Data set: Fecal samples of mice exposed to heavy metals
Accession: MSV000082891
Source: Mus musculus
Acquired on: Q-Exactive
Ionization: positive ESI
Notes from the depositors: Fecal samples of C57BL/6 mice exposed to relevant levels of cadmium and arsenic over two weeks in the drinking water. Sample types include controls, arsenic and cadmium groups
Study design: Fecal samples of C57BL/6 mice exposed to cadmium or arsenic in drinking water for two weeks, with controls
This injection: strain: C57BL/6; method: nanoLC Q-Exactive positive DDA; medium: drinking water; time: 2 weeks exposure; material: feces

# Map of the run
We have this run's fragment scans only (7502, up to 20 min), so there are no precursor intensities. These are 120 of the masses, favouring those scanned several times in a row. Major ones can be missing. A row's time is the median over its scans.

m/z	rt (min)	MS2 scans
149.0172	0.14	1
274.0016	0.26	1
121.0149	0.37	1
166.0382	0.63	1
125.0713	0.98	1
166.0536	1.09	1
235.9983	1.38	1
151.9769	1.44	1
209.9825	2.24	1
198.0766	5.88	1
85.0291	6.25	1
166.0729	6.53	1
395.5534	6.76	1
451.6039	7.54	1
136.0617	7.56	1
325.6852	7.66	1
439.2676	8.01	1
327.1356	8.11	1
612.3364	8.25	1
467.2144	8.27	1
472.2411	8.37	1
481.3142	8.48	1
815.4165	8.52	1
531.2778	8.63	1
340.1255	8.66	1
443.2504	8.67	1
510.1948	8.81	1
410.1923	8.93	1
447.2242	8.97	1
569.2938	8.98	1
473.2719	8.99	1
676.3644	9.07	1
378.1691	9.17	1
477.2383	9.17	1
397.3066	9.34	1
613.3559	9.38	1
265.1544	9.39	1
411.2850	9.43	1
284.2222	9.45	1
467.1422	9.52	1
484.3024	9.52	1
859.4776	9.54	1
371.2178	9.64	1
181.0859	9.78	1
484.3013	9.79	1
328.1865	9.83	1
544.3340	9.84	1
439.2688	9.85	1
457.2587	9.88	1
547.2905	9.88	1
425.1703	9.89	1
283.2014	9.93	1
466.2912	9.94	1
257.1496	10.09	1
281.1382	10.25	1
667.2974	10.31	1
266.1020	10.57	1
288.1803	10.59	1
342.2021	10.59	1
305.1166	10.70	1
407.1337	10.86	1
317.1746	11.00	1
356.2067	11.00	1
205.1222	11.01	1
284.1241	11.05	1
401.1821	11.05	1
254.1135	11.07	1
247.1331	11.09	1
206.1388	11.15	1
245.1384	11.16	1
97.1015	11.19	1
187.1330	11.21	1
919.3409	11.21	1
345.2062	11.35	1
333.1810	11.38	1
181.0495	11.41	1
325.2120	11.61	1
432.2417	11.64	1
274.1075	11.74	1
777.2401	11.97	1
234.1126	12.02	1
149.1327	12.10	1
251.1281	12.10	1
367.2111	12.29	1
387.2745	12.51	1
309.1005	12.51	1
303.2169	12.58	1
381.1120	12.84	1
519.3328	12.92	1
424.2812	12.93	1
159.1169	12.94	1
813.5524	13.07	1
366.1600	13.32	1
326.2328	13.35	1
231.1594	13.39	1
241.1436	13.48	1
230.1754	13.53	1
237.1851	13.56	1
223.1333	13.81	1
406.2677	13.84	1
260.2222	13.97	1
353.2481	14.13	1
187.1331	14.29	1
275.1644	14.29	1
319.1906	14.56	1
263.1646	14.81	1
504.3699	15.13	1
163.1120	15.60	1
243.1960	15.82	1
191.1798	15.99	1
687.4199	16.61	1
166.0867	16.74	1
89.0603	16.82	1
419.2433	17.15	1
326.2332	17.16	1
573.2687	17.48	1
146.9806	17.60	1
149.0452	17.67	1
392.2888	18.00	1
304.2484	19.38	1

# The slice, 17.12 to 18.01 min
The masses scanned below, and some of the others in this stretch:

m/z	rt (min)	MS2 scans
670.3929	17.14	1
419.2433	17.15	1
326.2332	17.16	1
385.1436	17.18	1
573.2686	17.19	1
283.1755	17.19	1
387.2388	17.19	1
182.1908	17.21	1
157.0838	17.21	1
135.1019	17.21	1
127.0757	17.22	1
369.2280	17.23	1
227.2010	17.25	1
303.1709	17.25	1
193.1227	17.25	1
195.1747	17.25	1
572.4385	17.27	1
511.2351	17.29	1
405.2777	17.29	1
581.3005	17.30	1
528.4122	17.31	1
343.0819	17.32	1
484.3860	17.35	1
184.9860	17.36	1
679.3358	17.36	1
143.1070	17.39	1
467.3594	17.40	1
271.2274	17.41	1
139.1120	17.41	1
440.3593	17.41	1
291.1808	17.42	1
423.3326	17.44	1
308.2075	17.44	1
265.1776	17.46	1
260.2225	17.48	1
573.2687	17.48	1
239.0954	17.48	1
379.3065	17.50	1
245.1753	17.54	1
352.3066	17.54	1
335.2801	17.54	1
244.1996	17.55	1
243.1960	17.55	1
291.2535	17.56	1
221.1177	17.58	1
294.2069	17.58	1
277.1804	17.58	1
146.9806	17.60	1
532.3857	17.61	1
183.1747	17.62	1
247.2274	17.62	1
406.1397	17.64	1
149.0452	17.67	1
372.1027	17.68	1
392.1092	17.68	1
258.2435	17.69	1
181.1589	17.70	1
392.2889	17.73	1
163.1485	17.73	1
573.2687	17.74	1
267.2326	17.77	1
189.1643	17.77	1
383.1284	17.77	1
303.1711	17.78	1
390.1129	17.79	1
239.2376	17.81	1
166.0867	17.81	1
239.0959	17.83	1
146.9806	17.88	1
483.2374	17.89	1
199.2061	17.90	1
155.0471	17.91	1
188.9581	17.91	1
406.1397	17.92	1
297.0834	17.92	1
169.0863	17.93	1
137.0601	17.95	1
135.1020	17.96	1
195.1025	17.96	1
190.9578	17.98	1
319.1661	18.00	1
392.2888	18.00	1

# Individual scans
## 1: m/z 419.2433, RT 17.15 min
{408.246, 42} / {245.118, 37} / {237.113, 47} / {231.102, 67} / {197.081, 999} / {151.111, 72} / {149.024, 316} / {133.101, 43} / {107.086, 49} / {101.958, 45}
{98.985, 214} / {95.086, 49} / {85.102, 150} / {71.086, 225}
Ion formula probably C24H35O6+. Confidence 0.79.
Peaks:
237.113 C13H17O4+
231.102 C14H15O3+
197.081 C10H13O4+
149.024 C8H5O3+
133.101 C10H13+
107.086 C8H11+
95.086 C7H11+
85.102 C6H13+
71.086 C5H11+

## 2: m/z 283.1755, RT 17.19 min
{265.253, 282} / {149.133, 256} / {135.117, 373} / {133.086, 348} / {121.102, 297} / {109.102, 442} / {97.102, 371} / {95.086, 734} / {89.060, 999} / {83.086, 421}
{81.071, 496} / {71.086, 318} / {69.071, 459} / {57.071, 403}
Likely formula C12H26O7 ([M+H]+, ion C12H27O7+). Confidence 0.76.
Peaks:
149.133 C11H17+
135.117 C10H15+
133.086 C6H13O3+
121.102 C9H13+
109.102 C8H13+
97.102 C7H13+
95.086 C7H11+
89.060 C4H9O2+
83.086 C6H11+
81.071 C6H9+
71.086 C5H11+
69.071 C5H9+
57.071 C4H9+
Candidates for C12H26O7 [M+H]+, with the chance of each:
Hexaethylene glycol, OCCOCCOCCOCCOCCOCCO: 0.29
none of these: 0.71

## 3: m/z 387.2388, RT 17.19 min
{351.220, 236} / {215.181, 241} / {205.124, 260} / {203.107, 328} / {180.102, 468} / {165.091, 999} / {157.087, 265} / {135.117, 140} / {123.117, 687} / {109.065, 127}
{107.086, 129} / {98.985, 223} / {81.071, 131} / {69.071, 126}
Ion formula probably C20H35O7+. Another ion of the same compound would help confirm this. Confidence 0.55.
Peaks:
351.220 C20H31O5+ loss of 2 H2O
205.124 C13H17O2+
203.107 C13H15O2+
165.091 C10H13O2+
157.087 C8H13O3+
135.117 C10H15+
123.117 C9H15+
109.065 C7H9O+
107.086 C8H11+
81.071 C6H9+
69.071 C5H9+

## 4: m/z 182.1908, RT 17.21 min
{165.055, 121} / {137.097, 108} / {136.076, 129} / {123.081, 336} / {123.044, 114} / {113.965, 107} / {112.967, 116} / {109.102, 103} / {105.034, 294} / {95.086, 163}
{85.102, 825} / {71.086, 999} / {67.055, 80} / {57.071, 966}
Ion formula C12H24N+; adduct and structure open. Confidence 1.00.
Peaks:
109.102 C8H13+ loss of C4H11N
95.086 C7H11+ loss of C5H13N
85.102 C6H13+ loss of C6H11N
71.086 C5H11+
67.055 C5H7+
57.071 C4H9+

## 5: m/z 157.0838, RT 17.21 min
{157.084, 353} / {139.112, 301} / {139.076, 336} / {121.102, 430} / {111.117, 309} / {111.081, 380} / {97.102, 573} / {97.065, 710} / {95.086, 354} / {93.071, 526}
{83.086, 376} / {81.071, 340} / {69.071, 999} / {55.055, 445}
Likely formula C6H14O3 ([M+Na]+, ion C6H14NaO3+).

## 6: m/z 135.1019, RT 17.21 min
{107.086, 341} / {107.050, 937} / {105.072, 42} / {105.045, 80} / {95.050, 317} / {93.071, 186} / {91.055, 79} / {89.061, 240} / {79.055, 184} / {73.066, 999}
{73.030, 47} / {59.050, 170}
[M+H]+ of C6H14O3, probably 2-(2-Ethoxyethoxy)ethanol, CCOCCOCCO.

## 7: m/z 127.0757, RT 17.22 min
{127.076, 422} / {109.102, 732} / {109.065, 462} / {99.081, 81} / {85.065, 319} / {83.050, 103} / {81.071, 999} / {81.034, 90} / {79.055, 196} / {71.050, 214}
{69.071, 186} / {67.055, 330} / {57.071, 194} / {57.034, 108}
Likely formula C7H10O2 ([M+H]+, ion C7H11O2+). Confidence 0.87.
Peaks:
127.076 C7H11O2+ (precursor)
109.065 C7H9O+ loss of H2O
99.081 C6H11O+ loss of CO
85.065 C5H9O+ loss of C2H2O
83.050 C5H7O+ loss of C2H4O
81.071 C6H9+ loss of CH2O2
81.034 C5H5O+ loss of C2H6O
79.055 C6H7+ loss of CH4O2
71.050 C4H7O+ loss of C3H4O
69.071 C5H9+ loss of C2H2O2
67.055 C5H7+ loss of C2H4O2
57.071 C4H9+ loss of C3H2O2
57.034 C3H5O+ loss of C4H6O

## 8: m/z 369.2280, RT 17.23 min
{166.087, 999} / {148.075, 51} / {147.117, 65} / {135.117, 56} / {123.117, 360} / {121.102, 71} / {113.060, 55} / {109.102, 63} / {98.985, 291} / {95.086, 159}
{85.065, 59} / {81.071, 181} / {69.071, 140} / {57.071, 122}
Ion formula probably C20H33O6+. A better scan would help confirm this. Some main peaks are unassigned, so the spectrum may be mixed.

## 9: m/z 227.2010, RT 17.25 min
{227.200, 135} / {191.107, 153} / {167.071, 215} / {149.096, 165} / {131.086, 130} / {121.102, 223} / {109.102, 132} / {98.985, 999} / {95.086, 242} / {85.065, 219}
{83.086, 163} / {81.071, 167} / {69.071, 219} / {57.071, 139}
Likely formula C14H26O2 ([M+H]+, ion C14H27O2+). Confidence 0.93.
Peaks:
227.200 C14H27O2+ (precursor)
121.102 C9H13+
109.102 C8H13+
95.086 C7H11+
85.065 C5H9O+
83.086 C6H11+
81.071 C6H9+
69.071 C5H9+
57.071 C4H9+

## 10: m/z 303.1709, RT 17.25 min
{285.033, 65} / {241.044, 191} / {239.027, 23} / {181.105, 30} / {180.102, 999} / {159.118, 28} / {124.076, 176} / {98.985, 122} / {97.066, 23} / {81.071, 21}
Ion formula probably C17H23N2O3+. The call may need more than this one scan. Confidence 0.55.
Peaks:
180.102 C10H14NO2+
124.076 C7H10NO+

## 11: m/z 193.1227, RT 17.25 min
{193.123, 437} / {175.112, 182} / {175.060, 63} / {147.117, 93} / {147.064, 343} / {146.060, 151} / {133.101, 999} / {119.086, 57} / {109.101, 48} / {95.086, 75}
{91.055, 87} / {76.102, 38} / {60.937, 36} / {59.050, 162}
Likely formula C12H16O2 ([M+H]+, ion C12H17O2+). Confidence 0.84.
Peaks:
193.123 C12H17O2+ (precursor)
175.112 C12H15O+ loss of H2O
147.117 C11H15+ loss of CH2O2
133.101 C10H13+ loss of C2H4O2
119.086 C9H11+ loss of C3H6O2
109.101 C8H13+ loss of C4H4O2
95.086 C7H11+ loss of C5H6O2
91.055 C7H7+
59.050 C3H7O+

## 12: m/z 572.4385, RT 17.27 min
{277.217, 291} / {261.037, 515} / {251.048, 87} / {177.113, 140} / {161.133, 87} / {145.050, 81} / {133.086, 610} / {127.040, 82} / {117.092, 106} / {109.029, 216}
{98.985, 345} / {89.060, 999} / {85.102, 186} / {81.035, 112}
Likely formula C28H58O10 ([M+NH4]+, ion C28H62NO10+). Confidence 0.88. Class: Organooxygen compounds. A better scan would help confirm this.
Peaks:
277.217 C18H29O2+
177.113 C8H17O4+
161.133 C12H17+
145.050 C6H9O4+
133.086 C6H13O3+
127.040 C6H7O3+
117.092 C6H13O2+
109.029 C6H5O2+
89.060 C4H9O2+
85.102 C6H13+
81.035 C5H5O+
Candidates for C28H58O10 [M+NH4]+, with the chance of each:
CCCCCCCCCCOCCOCCOCCOCCOCCOCCOCCOCCOCCO: 0.43
CC(C)CCCCCCCOCCOCCOCCOCCOCCOCCOCCOCCOCCO: 0.03
none of these: 0.54

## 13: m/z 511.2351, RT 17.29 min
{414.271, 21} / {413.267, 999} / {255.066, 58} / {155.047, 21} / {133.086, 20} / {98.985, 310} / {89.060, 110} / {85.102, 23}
Likely formula C24H40O8S ([M+Na]+, ion C24H40NaO8S+). Confidence 0.77. Class: Steroids and steroid derivatives.
Peaks:
413.267 C24H38NaO4+ loss of H2O4S
255.066 C15H11O4+
89.060 C4H9O2+

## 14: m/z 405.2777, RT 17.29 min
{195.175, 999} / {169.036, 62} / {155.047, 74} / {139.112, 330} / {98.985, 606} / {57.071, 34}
Candidate ion formulas, none certain: C21H42O5P+ 0.17. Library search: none.

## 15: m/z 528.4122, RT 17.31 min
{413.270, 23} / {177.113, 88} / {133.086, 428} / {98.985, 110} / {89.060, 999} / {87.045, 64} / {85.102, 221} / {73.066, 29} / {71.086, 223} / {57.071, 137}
[M+NH4]+ of C26H54O9; probably CCCCCCCCCCOCCOCCOCCOCCOCCOCCOCCOCCO or a near isomer. Confidence 0.70.
Peaks:
177.113 C8H17O4+
133.086 C6H13O3+
89.060 C4H9O2+
87.045 C4H7O2+
85.102 C6H13+
71.086 C5H11+
57.071 C4H9+

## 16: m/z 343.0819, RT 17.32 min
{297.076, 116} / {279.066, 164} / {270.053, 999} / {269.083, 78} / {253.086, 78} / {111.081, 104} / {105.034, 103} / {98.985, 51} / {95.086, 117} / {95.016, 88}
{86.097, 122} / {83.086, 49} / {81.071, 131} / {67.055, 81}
Losses from the precursor: CH2O2 to 297.076, CH2O2 + H2O to 279.066. Fragments with one fitting formula: 111.081 C7H11O+, 95.086 C7H11+, 86.097 C5H12N+, 81.071 C6H9+, 67.055 C5H7+. No formula scored well. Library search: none.

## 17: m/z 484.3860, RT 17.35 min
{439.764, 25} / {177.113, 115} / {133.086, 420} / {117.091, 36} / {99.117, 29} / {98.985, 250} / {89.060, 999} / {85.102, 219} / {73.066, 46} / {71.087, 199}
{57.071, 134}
[M+NH4]+ of C24H50O8; a weak lead is CCCCCCCCCCOCCOCCOCCOCCOCCOCCOCCO or something close to it. Confidence 0.65.
Peaks:
177.113 C8H17O4+
133.086 C6H13O3+
89.060 C4H9O2+
85.102 C6H13+
73.066 C4H9O+
71.087 C5H11+
57.071 C4H9+

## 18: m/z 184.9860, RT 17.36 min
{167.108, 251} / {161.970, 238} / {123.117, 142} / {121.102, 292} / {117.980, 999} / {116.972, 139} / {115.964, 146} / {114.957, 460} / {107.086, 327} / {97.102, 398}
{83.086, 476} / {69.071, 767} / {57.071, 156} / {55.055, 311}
No formula scored well. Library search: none.

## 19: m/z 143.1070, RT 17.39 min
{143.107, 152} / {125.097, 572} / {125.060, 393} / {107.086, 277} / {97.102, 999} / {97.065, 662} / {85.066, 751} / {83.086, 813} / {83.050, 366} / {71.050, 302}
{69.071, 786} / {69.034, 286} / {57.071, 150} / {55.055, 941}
Likely formula C8H14O2 ([M+H]+, ion C8H15O2+). Confidence 0.82.
Peaks:
143.107 C8H15O2+ (precursor)
125.097 C8H13O+ loss of H2O
107.086 C8H11+ loss of 2 H2O
97.102 C7H13+ loss of CH2O2
97.065 C6H9O+ loss of C2H6O
85.066 C5H9O+ loss of C3H6O
83.086 C6H11+ loss of C2H4O2
83.050 C5H7O+ loss of C3H8O
71.050 C4H7O+ loss of C4H8O
69.071 C5H9+ loss of C3H6O2
69.034 C4H5O+ loss of C4H10O
57.071 C4H9+ loss of C4H6O2
55.055 C4H7+ loss of C4H8O2

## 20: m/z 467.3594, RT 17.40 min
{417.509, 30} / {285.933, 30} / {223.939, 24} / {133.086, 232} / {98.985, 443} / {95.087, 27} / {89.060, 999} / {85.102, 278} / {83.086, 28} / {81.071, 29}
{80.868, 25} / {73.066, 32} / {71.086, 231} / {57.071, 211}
Elutes with scan 17, and together they fit one molecule, C24H50O8, as [M+NH4]+ there and [M+H]+ here. That would make the ion C24H51O8+.
Peaks:
133.086 C6H13O3+
89.060 C4H9O2+
85.102 C6H13+
71.086 C5H11+
57.071 C4H9+
Candidates for C24H50O8 [M+H]+, with the chance of each:
CCCCCCCCCCOCCOCCOCCOCCOCCOCCOCCO: 0.55
none of these: 0.45

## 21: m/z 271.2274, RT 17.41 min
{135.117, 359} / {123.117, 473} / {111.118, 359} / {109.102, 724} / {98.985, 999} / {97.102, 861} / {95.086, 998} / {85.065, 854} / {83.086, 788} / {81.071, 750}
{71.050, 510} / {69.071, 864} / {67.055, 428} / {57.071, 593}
Ion formula C16H31O3+; adduct and structure open. Confidence 1.00.
Peaks:
135.117 C10H15+
123.117 C9H15+
111.118 C8H15+
109.102 C8H13+
97.102 C7H13+
95.086 C7H11+
85.065 C5H9O+
83.086 C6H11+
81.071 C6H9+
71.050 C4H7O+
69.071 C5H9+
67.055 C5H7+
57.071 C4H9+

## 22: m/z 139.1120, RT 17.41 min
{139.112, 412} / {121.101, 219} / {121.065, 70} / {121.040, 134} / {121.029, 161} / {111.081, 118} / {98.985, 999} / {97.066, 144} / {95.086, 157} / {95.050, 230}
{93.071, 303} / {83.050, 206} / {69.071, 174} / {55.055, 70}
Likely formula C9H14O ([M+H]+, ion C9H15O+). Confidence 0.82.
Peaks:
139.112 C9H15O+ (precursor)
121.101 C9H13+ loss of H2O
111.081 C7H11O+ loss of C2H4
97.066 C6H9O+ loss of C3H6
95.086 C7H11+ loss of C2H4O
95.050 C6H7O+ loss of C3H8
93.071 C7H9+ loss of C2H6O
83.050 C5H7O+ loss of C4H8
69.071 C5H9+ loss of C4H6O
55.055 C4H7+ loss of C5H8O
Candidates for C9H14O [M+H]+, with the chance of each:
2-pentylfuran, CCCCCc1ccco1: 0.09
3-methylocta-1,4,6-trien-3-ol, C=CC(C)(O)C=CC=CC: 0.04
7-methyloct-6-en-1-yn-3-ol, C#CC(O)CCC=C(C)C: 0.04
none of these: 0.83

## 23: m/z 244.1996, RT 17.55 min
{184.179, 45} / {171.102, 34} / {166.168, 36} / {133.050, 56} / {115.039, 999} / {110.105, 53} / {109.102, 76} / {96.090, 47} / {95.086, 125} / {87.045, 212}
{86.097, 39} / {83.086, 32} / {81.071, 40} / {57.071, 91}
Ion formula C14H27O3+; adduct and structure open. What was isolated is the M+1 isotope of that ion. Confidence 0.91.

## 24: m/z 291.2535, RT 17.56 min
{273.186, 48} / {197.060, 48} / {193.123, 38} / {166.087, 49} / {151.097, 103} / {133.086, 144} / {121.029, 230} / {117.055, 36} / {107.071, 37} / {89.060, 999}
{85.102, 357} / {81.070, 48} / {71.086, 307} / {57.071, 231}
Likely formula C16H34O4 ([M+H]+, ion C16H35O4+). Confidence 0.94. Class: Organooxygen compounds.
Peaks:
151.097 C6H15O4+
85.102 C6H13+
81.070 C6H9+
71.086 C5H11+
57.071 C4H9+
Candidates for C16H34O4 [M+H]+, with the chance of each:
2-[2-(2-decoxyethoxy)ethoxy]ethanol, CCCCCCCCCCOCCOCCOCCO: 0.52
2-[2-(2-decan-2-yloxyethoxy)ethoxy]ethanol, CCCCCCCCC(C)OCCOCCOCCO: 0.04
none of these: 0.44

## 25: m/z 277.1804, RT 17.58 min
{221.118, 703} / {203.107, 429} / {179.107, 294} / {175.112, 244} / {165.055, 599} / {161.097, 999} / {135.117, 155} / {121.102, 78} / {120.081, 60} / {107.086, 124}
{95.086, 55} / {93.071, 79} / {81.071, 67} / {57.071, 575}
Ion formula C17H25O3+; adduct and structure open. Confidence 1.00.
Peaks:
221.118 C13H17O3+ loss of C4H8
203.107 C13H15O2+ loss of C4H10O
179.107 C11H15O2+ loss of C6H10O
175.112 C12H15O+
165.055 C9H9O3+
161.097 C11H13O+
135.117 C10H15+
121.102 C9H13+
107.086 C8H11+
95.086 C7H11+
93.071 C7H9+
81.071 C6H9+
57.071 C4H9+
Candidates for C17H24O3 [M+H]+, with the chance of each:
CC(C)(C)C1=CC(=CC(=O)CO)C=C(C(C)(C)C)C1=O: 0.10
none of these: 0.90

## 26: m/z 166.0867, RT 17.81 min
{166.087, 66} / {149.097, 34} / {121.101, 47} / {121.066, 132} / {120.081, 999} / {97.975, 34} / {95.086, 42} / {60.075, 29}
Tentatively Phenylalanine, NC(Cc1ccccc1)C(=O)O (C9H11NO2, [M+H]+). Confidence 0.52.
Peaks:
166.087 C9H12NO2+ (precursor)
121.066 C8H9O+ loss of CH3NO
120.081 C8H10N+ loss of CH2O2
95.086 C7H11+ loss of C2HNO2
Candidates for C9H11NO2 [M+H]+, with the chance of each:
Phenylalanine, NC(Cc1ccccc1)C(=O)O: 0.52
none of these: 0.48

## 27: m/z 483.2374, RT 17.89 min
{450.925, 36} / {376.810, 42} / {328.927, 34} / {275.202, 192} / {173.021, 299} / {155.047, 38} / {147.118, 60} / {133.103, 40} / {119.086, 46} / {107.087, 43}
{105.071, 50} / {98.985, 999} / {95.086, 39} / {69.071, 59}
Fragments with one fitting formula: 147.118 C11H15+, 105.071 C8H9+, 69.071 C5H9+. Candidate ion formulas, none certain: C21H40O10P+ 0.19. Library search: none.

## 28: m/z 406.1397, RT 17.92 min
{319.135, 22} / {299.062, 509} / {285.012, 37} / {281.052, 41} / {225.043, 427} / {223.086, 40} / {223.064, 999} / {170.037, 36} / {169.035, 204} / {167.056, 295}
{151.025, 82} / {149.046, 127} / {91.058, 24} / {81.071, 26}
Likely siloxane background ion. Confidence 0.95.

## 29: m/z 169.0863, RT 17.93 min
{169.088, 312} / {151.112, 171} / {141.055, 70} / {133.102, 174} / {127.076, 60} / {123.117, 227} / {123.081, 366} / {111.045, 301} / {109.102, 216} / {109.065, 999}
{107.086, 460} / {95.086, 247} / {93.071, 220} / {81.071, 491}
Likely formula C9H12O3 ([M+H]+, ion C9H13O3+). Confidence 0.76.
Peaks:
169.088 C9H13O3+ (precursor)
141.055 C7H9O3+ loss of C2H4
127.076 C7H11O2+ loss of C2H2O
123.081 C8H11O+ loss of CH2O2
111.045 C6H7O2+ loss of C3H6O
109.065 C7H9O+ loss of C2H4O2
107.086 C8H11+ loss of CH2O3
95.086 C7H11+ loss of C2H2O3
93.071 C7H9+ loss of C2H4O3
81.071 C6H9+ loss of C3H4O3

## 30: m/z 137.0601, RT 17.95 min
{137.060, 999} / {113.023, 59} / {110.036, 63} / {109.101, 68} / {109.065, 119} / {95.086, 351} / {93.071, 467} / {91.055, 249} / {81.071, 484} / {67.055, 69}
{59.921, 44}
Likely formula C8H8O2 ([M+H]+, ion C8H9O2+). Confidence 0.77.
Peaks:
137.060 C8H9O2+ (precursor)
110.036 C6H6O2+•
109.065 C7H9O+ loss of CO
93.071 C7H9+ loss of CO2
91.055 C7H7+ loss of CH2O2
81.071 C6H9+ loss of C2O2
67.055 C5H7+ loss of C3H2O2

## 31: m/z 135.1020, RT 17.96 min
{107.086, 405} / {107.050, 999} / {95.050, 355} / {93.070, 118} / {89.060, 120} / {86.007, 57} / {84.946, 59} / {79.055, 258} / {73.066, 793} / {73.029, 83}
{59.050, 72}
Ion formula C6H15O3+; adduct and structure open.

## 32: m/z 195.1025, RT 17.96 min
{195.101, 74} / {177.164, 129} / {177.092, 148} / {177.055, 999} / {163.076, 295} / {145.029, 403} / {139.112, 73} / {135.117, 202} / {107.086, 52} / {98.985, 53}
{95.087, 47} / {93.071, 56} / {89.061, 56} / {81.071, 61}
Probably not a sample metabolite as such: calcium adduct ion, CaC5H19N2O3+. Confidence 0.53.

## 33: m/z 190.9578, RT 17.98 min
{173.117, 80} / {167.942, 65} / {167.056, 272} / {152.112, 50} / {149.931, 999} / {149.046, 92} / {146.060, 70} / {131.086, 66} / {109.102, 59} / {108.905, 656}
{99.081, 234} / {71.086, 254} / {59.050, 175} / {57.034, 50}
No formula scored well. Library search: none.

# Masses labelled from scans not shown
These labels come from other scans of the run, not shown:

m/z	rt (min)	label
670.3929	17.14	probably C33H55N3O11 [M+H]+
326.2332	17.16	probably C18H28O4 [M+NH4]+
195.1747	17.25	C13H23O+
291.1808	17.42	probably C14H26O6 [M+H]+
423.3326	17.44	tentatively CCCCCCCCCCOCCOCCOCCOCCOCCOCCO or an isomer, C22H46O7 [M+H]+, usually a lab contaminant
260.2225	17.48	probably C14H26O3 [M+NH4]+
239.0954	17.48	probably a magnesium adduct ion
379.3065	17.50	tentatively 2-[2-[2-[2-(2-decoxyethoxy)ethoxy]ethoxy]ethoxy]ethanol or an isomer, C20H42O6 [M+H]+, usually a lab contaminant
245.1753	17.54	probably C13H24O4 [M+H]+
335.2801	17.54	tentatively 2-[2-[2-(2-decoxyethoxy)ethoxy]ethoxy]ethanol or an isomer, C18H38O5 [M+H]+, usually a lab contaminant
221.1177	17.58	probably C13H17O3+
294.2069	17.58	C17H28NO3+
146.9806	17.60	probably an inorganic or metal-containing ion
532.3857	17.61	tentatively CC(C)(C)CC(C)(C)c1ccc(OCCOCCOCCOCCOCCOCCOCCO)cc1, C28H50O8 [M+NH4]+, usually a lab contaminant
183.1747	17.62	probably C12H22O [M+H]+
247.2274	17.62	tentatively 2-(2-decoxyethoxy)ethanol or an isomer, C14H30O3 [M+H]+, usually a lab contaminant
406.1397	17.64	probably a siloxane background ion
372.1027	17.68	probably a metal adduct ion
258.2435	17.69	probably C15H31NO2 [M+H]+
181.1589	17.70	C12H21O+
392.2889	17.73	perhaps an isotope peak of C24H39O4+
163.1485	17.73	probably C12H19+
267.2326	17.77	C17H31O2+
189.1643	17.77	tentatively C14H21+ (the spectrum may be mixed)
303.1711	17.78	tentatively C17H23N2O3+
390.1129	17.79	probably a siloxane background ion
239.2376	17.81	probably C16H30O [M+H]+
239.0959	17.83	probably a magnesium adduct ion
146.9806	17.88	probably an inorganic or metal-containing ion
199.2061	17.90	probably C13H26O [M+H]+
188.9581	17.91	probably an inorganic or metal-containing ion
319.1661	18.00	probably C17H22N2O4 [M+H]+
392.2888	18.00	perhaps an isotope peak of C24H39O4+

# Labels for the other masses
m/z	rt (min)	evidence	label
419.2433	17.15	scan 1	tentatively C24H35O6+
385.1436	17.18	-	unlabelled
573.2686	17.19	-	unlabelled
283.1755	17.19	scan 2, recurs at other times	probably C12H26O7 [M+H]+ (perhaps background, or a peak's tail)
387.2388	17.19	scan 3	tentatively C20H35O7+
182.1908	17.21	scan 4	C12H24N+
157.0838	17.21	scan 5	probably C6H14O3 [M+Na]+
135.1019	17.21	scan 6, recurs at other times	likely 2-(2-Ethoxyethoxy)ethanol, C6H14O3 [M+H]+, usually a lab contaminant (perhaps background, or a peak's tail)
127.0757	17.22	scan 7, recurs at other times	probably C7H10O2 [M+H]+ (perhaps background, or a peak's tail)
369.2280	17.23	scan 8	tentatively C20H33O6+ (the spectrum may be mixed)
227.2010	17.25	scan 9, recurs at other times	probably C14H26O2 [M+H]+ (perhaps background, or a peak's tail)
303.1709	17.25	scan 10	tentatively C17H23N2O3+
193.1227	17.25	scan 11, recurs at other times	probably C12H16O2 [M+H]+ (perhaps background, or a peak's tail)
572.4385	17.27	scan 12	probably C28H58O10 [M+NH4]+
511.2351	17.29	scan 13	probably C24H40O8S [M+Na]+
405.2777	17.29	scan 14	unlabelled
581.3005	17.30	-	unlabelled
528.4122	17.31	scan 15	likely CCCCCCCCCCOCCOCCOCCOCCOCCOCCOCCOCCO or an isomer, C26H54O9 [M+NH4]+, usually a lab contaminant
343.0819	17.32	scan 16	unlabelled
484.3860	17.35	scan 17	tentatively CCCCCCCCCCOCCOCCOCCOCCOCCOCCOCCO or an isomer, C24H50O8 [M+NH4]+, usually a lab contaminant
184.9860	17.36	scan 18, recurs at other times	unlabelled (perhaps background, or a peak's tail)
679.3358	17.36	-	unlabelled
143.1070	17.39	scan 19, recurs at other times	probably C8H14O2 [M+H]+ (perhaps background, or a peak's tail)
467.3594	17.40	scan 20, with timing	probably [M+H]+ of the molecule that gives 484.3860 (tentatively CCCCCCCCCCOCCOCCOCCOCCOCCOCCOCCO or an isomer), usually a lab contaminant
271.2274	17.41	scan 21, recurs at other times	C16H31O3+ (perhaps background, or a peak's tail)
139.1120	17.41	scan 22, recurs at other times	probably C9H14O [M+H]+ (perhaps background, or a peak's tail)
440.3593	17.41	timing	probably [M+NH4]+ of the molecule that gives 423.3326 (tentatively CCCCCCCCCCOCCOCCOCCOCCOCCOCCO or an isomer), usually a lab contaminant
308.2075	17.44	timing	probably [M+NH4]+ of the molecule that gives 291.1808 (C14H26O6)
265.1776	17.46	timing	probably [M+Na]+ of the molecule that gives 260.2225 (C14H26O3)
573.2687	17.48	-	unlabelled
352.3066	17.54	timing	probably [M+NH4]+ of the molecule that gives 335.2801 (C18H38O5), usually a lab contaminant
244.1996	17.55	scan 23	perhaps an isotope peak of C14H27O3+
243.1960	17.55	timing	probably [M+H]+ of the molecule that gives 260.2225 (C14H26O3)
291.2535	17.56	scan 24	probably C16H34O4 [M+H]+
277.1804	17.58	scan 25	C17H25O3+
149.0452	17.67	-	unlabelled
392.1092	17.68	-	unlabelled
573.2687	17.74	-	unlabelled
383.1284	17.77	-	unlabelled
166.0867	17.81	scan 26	tentatively Phenylalanine, C9H11NO2 [M+H]+
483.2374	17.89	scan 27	unlabelled
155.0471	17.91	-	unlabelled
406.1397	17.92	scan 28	probably a siloxane background ion
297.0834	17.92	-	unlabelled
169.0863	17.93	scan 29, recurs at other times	probably C9H12O3 [M+H]+ (perhaps background, or a peak's tail)
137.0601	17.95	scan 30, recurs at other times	probably C8H8O2 [M+H]+ (perhaps background, or a peak's tail)
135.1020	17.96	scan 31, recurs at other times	probably C6H15O3+ (perhaps background, or a peak's tail)
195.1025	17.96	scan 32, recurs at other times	probably a calcium adduct ion (perhaps background, or a peak's tail)
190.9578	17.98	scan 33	unlabelled

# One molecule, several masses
- At 17.35 min, 2 masses probably come from one molecule, tentatively CCCCCCCCCCOCCOCCOCCOCCOCCOCCOCCO or an isomer (C24H50O8), usually a lab contaminant: 484.3860 [M+NH4]+ and 467.3594 [M+H]+.
- At 17.42 min, 2 masses probably come from one molecule, C14H26O6: 291.1808 [M+H]+ and 308.2075 [M+NH4]+.
- At 17.44 min, 2 masses probably come from one molecule, tentatively CCCCCCCCCCOCCOCCOCCOCCOCCOCCO or an isomer (C22H46O7), usually a lab contaminant: 423.3326 [M+H]+ and 440.3593 [M+NH4]+.
- At 17.48 min, 3 masses probably come from one molecule, C14H26O3: 260.2225 [M+NH4]+, 243.1960 [M+H]+ and 265.1776 [M+Na]+.
- At 17.54 min, 2 masses probably come from one molecule, tentatively 2-[2-[2-(2-decoxyethoxy)ethoxy]ethoxy]ethanol or an isomer (C18H38O5), usually a lab contaminant: 335.2801 [M+H]+ and 352.3066 [M+NH4]+.